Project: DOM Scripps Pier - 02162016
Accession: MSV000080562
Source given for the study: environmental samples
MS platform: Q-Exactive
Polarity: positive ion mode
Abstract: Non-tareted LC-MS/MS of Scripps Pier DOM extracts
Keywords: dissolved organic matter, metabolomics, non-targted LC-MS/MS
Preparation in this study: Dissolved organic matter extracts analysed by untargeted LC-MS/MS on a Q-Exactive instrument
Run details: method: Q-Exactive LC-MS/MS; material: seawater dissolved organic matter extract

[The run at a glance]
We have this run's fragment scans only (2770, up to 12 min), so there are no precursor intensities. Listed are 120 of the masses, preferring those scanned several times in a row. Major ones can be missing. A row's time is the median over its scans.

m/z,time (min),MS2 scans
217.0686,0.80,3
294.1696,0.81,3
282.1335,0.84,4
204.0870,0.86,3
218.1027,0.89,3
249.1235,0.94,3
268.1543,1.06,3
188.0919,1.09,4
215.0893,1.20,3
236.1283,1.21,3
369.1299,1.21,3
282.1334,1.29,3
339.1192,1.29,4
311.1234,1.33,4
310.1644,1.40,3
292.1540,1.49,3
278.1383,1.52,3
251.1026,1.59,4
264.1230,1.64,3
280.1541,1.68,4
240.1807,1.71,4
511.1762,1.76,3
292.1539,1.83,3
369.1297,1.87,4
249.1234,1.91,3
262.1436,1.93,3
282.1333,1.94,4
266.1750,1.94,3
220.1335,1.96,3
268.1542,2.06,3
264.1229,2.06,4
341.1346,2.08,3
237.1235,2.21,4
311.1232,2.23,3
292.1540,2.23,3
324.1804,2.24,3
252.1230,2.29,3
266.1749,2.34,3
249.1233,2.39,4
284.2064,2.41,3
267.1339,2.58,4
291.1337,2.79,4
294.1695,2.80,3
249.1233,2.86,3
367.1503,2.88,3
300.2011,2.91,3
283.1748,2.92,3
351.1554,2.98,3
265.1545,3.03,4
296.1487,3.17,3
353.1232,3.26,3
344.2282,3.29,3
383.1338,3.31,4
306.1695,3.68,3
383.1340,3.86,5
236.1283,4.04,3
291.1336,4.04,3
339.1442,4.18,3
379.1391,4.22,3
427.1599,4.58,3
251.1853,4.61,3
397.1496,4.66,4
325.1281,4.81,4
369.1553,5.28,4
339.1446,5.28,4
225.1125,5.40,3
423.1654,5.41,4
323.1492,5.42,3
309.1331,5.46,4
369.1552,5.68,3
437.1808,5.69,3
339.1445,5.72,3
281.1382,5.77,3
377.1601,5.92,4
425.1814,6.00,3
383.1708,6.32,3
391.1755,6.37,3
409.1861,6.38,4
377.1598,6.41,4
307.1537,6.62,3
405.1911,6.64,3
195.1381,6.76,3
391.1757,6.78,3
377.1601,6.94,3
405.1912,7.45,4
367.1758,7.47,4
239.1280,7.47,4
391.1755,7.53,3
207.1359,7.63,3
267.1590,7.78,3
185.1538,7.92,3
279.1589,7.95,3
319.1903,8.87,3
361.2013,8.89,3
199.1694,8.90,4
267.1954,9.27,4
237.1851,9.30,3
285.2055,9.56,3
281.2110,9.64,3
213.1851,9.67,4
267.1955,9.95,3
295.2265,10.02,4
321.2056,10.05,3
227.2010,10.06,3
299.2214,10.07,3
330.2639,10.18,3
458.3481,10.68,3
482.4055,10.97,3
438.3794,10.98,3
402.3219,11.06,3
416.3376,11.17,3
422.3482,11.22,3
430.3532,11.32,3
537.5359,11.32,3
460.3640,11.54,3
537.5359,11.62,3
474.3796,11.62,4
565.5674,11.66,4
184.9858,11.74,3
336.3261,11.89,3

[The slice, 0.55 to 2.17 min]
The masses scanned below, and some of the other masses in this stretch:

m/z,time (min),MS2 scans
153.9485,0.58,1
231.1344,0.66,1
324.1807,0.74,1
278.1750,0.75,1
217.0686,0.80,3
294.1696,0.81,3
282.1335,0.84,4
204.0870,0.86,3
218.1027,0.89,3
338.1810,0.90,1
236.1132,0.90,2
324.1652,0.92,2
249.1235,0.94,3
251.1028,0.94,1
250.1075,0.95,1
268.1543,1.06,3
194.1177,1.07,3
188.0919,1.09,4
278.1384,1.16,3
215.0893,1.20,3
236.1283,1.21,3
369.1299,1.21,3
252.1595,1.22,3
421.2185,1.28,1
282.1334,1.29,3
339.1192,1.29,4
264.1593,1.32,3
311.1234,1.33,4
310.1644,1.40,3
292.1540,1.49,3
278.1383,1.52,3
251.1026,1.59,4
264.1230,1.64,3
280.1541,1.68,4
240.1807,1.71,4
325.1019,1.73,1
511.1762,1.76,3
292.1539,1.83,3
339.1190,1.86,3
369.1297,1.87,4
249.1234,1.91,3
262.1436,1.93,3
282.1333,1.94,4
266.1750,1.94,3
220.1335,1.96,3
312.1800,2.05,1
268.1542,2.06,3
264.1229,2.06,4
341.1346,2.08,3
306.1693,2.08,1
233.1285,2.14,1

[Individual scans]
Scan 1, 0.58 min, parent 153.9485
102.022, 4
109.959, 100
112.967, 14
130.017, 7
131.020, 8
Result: Likely inorganic or metal-containing ion.

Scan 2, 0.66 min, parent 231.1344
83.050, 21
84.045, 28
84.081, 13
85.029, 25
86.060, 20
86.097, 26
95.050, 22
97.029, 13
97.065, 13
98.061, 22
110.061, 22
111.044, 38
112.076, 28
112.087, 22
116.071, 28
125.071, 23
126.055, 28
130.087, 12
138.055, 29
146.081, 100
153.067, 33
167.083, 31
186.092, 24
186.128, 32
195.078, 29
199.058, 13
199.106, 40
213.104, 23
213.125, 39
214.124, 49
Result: Ion formula probably C10H19N2O4+.
Peak formulas, by exact mass: 83.050 C5H7O+; 84.045 C4H6NO+; 84.081 C5H10N+; 85.029 C4H5O2+; 86.060 C4H8NO+; 86.097 C5H12N+; 95.050 C6H7O+; 97.029 C5H5O2+; 97.065 C6H9O+; 98.061 C5H8NO+; 110.061 C6H8NO+; 111.044 C6H7O2+; 112.076 C6H10NO+; 116.071 C5H10NO2+; 125.071 C6H9N2O+; 126.055 C6H8NO2+; 130.087 C6H12NO2+; 138.055 C7H8NO2+; 146.081 C6H12NO3+; 153.067 C7H9N2O2+; 167.083 C8H11N2O2+

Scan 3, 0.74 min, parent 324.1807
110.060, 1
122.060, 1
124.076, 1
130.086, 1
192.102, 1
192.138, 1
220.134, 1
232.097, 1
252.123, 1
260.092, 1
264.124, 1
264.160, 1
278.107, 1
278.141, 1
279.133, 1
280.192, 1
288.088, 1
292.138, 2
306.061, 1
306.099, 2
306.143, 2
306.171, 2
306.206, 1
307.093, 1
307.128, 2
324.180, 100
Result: Composition C17H26NO5+; not identified further. This ion alone may not settle the call.

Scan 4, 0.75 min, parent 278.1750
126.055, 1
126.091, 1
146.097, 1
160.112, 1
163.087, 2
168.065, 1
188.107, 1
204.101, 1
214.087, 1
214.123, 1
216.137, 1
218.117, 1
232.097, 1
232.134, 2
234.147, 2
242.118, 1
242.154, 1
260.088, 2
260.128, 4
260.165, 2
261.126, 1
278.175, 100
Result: Ion formula probably C16H24NO3+.

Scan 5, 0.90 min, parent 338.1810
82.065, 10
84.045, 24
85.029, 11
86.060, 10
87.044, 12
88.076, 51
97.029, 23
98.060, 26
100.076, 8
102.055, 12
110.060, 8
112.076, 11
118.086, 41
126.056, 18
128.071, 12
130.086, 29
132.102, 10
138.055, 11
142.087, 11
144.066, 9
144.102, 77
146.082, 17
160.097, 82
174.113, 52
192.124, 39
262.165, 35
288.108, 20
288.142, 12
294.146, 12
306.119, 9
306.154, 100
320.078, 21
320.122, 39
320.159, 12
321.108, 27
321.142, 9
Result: Likely formula C14H27NO8 ([M+H]+, ion C14H28NO8+). Class: Organooxygen compounds.
Peak formulas, by exact mass: 82.065 C5H8N+; 84.045 C4H6NO+; 85.029 C4H5O2+; 86.060 C4H8NO+; 87.044 C4H7O2+; 88.076 C4H10NO+; 97.029 C5H5O2+; 98.060 C5H8NO+; 100.076 C5H10NO+; 102.055 C4H8NO2+; 110.060 C6H8NO+; 112.076 C6H10NO+; 118.086 C5H12NO2+; 126.056 C6H8NO2+; 128.071 C6H10NO2+; 130.086 C6H12NO2+; 132.102 C6H14NO2+; 138.055 C7H8NO2+; 142.087 C7H12NO2+; 144.066 C6H10NO3+; 144.102 C7H14NO2+; 146.082 C6H12NO3+; 160.097 C7H14NO3+; 174.113 C8H16NO3+; 192.124 C8H18NO4+; 262.165 C12H24NO5+; 306.154 C13H24NO7+

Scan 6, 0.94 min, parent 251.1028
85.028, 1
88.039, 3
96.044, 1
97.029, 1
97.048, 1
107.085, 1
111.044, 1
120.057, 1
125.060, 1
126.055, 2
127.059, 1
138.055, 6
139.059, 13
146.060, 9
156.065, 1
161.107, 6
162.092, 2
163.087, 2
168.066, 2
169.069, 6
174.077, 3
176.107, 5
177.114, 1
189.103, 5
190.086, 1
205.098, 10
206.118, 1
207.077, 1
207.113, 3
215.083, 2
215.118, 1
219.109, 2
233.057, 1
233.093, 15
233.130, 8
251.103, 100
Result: Composition C12H15N2O4+; not identified further.
Peak formulas, by exact mass: 85.028 C4H5O2+; 88.039 C3H6NO2+; 96.044 C5H6NO+; 97.029 C5H5O2+; 107.085 C8H11+; 111.044 C6H7O2+; 125.060 C7H9O2+; 126.055 C6H8NO2+; 138.055 C7H8NO2+; 146.060 C9H8NO+; 156.065 C7H10NO3+; 161.107 C10H13N2+; 162.092 C10H12NO+; 163.087 C9H11N2O+; 168.066 C8H10NO3+; 174.077 C7H12NO4+; 176.107 C11H14NO+; 189.103 C11H13N2O+; 190.086 C11H12NO2+; 205.098 C11H13N2O2+; 207.077 C10H11N2O3+; 207.113 C11H15N2O2+; 233.093 C12H13N2O3+; 251.103 precursor

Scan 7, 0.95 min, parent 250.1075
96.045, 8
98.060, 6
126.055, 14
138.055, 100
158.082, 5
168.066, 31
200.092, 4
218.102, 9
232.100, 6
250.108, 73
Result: Composition C13H16NO4+; not identified further.
Peak formulas, by exact mass: 96.045 C5H6NO+; 98.060 C5H8NO+; 126.055 C6H8NO2+; 138.055 C7H8NO2+; 158.082 C7H12NO3+; 168.066 C8H10NO3+; 200.092 C9H14NO4+; 250.108 precursor

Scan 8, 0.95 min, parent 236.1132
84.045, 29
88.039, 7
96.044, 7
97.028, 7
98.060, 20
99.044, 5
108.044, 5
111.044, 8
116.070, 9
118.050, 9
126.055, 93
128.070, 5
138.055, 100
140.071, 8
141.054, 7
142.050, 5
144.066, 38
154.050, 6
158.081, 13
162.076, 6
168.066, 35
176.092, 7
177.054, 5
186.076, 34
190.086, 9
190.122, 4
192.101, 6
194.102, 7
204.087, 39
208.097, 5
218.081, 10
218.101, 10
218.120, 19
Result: Composition C9H18NO6+; not identified further. Class: Organooxygen compounds.
Peak formulas, by exact mass: 84.045 C4H6NO+; 88.039 C3H6NO2+; 96.044 C5H6NO+; 97.028 C5H5O2+; 98.060 C5H8NO+; 99.044 C5H7O2+; 108.044 C6H6NO+; 111.044 C6H7O2+; 116.070 C5H10NO2+; 118.050 C4H8NO3+; 126.055 C6H8NO2+; 128.070 C6H10NO2+; 138.055 C7H8NO2+; 140.071 C7H10NO2+; 141.054 C7H9O3+; 142.050 C6H8NO3+; 144.066 C6H10NO3+; 154.050 C7H8NO3+; 158.081 C7H12NO3+; 162.076 C6H12NO4+; 168.066 C8H10NO3+; 176.092 C7H14NO4+; 186.076 C8H12NO4+; 194.102 C7H16NO5+; 204.087 C8H14NO5+

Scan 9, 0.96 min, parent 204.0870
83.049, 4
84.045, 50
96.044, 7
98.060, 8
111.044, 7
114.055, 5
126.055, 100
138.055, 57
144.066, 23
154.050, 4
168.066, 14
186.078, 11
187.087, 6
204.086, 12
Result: Composition C8H14NO5+; not identified further. Possibly formed in the source.
Peak formulas, by exact mass: 83.049 C5H7O+; 84.045 C4H6NO+; 96.044 C5H6NO+; 98.060 C5H8NO+; 111.044 C6H7O2+; 114.055 C5H8NO2+; 126.055 C6H8NO2+; 138.055 C7H8NO2+; 144.066 C6H10NO3+; 154.050 C7H8NO3+; 168.066 C8H10NO3+; 204.086 precursor

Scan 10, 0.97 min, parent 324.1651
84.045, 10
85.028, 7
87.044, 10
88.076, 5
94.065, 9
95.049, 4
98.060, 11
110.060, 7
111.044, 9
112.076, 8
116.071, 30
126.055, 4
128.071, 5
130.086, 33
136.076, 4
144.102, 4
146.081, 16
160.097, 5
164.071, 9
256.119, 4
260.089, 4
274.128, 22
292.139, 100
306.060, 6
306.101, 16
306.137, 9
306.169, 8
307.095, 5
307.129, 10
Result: Likely formula C13H25NO8 ([M+H]+, ion C13H26NO8+). Class: Organooxygen compounds.
Peak formulas, by exact mass: 84.045 C4H6NO+; 85.028 C4H5O2+; 87.044 C4H7O2+; 88.076 C4H10NO+; 94.065 C6H8N+; 95.049 C6H7O+; 98.060 C5H8NO+; 110.060 C6H8NO+; 111.044 C6H7O2+; 112.076 C6H10NO+; 116.071 C5H10NO2+; 126.055 C6H8NO2+; 128.071 C6H10NO2+; 130.086 C6H12NO2+; 136.076 C8H10NO+; 144.102 C7H14NO2+; 146.081 C6H12NO3+; 160.097 C7H14NO3+; 164.071 C9H10NO2+; 256.119 C12H18NO5+; 274.128 C12H20NO6+; 292.139 C12H22NO7+

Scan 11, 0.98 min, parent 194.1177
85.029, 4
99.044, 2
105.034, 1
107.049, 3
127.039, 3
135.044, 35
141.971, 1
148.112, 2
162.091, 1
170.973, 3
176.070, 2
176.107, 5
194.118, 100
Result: Composition C11H16NO2+; not identified further.
Peak formulas, by exact mass: 85.029 C4H5O2+; 99.044 C5H7O2+; 105.034 C7H5O+; 107.049 C7H7O+; 135.044 C8H7O2+; 148.112 C10H14N+; 162.091 C10H12NO+; 176.107 C11H14NO+; 194.118 precursor

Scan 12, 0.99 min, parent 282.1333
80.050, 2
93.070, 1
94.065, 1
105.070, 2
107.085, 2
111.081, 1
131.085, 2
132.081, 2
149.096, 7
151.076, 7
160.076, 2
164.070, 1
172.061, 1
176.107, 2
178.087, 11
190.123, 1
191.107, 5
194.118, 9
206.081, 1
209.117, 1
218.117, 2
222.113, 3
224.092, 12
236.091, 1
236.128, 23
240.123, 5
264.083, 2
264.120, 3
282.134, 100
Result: Likely formula C14H19NO5 ([M+H]+, ion C14H20NO5+). Class: Carboxylic acids and derivatives.
Structure candidates for C14H19NO5 [M+H]+, most likely first: CC(=O)C=CC=C(C)C1CNC(C(=O)O)C1CC(=O)O (in silico) 22%; something else 78%
Peak formulas, by exact mass: 80.050 C5H6N+; 93.070 C7H9+; 94.065 C6H8N+; 105.070 C8H9+; 107.085 C8H11+; 111.081 C7H11O+; 131.085 C10H11+; 132.081 C9H10N+; 149.096 C10H13O+; 151.076 C9H11O2+; 160.076 C10H10NO+; 164.070 C9H10NO2+; 172.061 C7H10NO4+; 176.107 C11H14NO+; 178.087 C10H12NO2+; 190.123 C12H16NO+; 191.107 C12H15O2+; 194.118 C11H16NO2+; 206.081 C11H12NO3+; 209.117 C12H17O3+; 218.117 C13H16NO2+; 222.113 C12H16NO3+; 224.092 C11H14NO4+; 236.091 C12H14NO4+; 236.128 C13H18NO3+; 240.123 C12H18NO4+; 282.134 precursor

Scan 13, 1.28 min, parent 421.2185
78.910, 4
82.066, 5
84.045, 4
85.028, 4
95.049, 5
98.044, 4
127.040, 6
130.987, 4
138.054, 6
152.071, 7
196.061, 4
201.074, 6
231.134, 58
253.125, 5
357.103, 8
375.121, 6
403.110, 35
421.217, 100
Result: Low-mass fragments fit 152.071 C8H10NO2+, 127.040 C6H7O3+, 95.049 C6H7O+, 85.028 C4H5O2+, 84.045 C4H6NO+, 82.066 C5H8N+.

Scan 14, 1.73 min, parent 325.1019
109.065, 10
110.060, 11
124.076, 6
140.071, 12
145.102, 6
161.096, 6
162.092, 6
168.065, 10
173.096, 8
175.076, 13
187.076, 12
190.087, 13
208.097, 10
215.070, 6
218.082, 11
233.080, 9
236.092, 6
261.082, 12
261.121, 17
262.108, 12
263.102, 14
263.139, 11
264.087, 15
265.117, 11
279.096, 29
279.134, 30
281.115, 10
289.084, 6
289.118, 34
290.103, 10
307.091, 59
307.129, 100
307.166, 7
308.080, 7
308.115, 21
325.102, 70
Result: Ion formula probably C14H17N2O7+. The call may need more than this one scan.

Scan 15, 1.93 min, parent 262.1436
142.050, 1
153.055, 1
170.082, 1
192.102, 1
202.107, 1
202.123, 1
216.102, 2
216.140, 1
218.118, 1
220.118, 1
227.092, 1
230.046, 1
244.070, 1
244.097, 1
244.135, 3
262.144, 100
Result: Ion formula probably C15H20NO3+.
Peak formulas, by exact mass: 142.050 C6H8NO3+; 153.055 C8H9O3+; 170.082 C8H12NO3+; 192.102 C11H14NO2+; 202.123 C13H16NO+; 216.102 C13H14NO2+; 218.118 C13H16NO2+; 262.144 precursor

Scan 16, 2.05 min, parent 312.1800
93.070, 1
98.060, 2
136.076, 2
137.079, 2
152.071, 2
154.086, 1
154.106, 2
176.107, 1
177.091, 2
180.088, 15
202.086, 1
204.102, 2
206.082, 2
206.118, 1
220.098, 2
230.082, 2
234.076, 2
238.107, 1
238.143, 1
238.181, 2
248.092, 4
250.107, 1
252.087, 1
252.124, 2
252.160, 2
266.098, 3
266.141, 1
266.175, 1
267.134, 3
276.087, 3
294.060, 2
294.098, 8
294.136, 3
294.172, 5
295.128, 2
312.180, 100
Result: Losses from the precursor: C2H4O2 to 252.160, C2H2O3 to 238.181. Low-mass fragments fit 152.071 C8H10NO2+, 136.076 C8H10NO+, 93.070 C7H9+.

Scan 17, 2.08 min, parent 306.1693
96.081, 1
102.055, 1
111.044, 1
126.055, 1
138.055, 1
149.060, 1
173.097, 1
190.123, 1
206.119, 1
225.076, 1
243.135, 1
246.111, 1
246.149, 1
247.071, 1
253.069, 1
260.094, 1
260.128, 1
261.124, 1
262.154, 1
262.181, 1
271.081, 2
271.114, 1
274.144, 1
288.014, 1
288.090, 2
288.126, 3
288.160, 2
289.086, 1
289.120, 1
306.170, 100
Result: Losses from the precursor: CH4O to 274.144, C2H6O to 260.128, C2H4O2 to 246.149. Low-mass fragments fit 126.055 C6H8NO2+, 111.044 C6H7O2+, 102.055 C4H8NO2+, 96.081 C6H10N+.

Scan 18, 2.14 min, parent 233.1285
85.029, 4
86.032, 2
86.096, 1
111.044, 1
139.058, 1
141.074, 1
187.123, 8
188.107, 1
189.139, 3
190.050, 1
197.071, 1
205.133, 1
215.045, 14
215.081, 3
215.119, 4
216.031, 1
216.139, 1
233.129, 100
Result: Composition C13H17N2O2+; not identified further.

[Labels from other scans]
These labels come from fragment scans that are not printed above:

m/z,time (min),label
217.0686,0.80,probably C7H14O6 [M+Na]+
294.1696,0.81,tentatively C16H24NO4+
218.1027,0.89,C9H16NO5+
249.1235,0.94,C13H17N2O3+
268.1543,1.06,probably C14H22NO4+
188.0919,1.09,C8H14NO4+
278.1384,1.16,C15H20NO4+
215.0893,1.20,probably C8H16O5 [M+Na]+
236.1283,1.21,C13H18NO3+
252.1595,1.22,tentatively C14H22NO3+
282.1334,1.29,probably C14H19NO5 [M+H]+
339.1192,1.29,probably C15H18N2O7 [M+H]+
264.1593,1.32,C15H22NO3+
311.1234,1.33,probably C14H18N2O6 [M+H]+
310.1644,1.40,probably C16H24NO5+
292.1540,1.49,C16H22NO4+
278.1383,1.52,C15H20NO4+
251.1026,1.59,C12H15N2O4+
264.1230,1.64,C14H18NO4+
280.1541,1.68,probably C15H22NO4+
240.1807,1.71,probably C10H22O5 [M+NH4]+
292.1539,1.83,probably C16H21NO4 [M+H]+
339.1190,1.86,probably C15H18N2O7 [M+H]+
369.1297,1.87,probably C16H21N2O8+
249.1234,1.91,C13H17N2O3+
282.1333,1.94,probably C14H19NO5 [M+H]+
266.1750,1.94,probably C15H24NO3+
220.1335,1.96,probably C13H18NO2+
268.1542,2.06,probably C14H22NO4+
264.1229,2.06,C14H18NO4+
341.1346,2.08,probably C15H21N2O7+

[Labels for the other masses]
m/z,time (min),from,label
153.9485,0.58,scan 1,probably an inorganic or metal-containing ion
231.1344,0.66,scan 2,tentatively C10H19N2O4+
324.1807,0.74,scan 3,probably C17H26NO5+
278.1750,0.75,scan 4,tentatively C16H24NO3+
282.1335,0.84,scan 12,probably C14H19NO5 [M+H]+
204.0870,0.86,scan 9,C8H14NO5+
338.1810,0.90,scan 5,probably C14H27NO8 [M+H]+
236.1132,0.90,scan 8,C9H18NO6+
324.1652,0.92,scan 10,probably C13H25NO8 [M+H]+
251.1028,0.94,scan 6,C12H15N2O4+
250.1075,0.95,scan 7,C13H16NO4+
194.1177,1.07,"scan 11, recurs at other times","C11H16NO2+ (perhaps background, or a peak's tail)"
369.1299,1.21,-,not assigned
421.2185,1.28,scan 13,not assigned
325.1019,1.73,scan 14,tentatively C14H17N2O7+
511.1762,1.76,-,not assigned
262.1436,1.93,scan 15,tentatively C15H20NO3+
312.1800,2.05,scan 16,not assigned
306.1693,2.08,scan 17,not assigned
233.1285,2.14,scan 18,probably C13H17N2O2+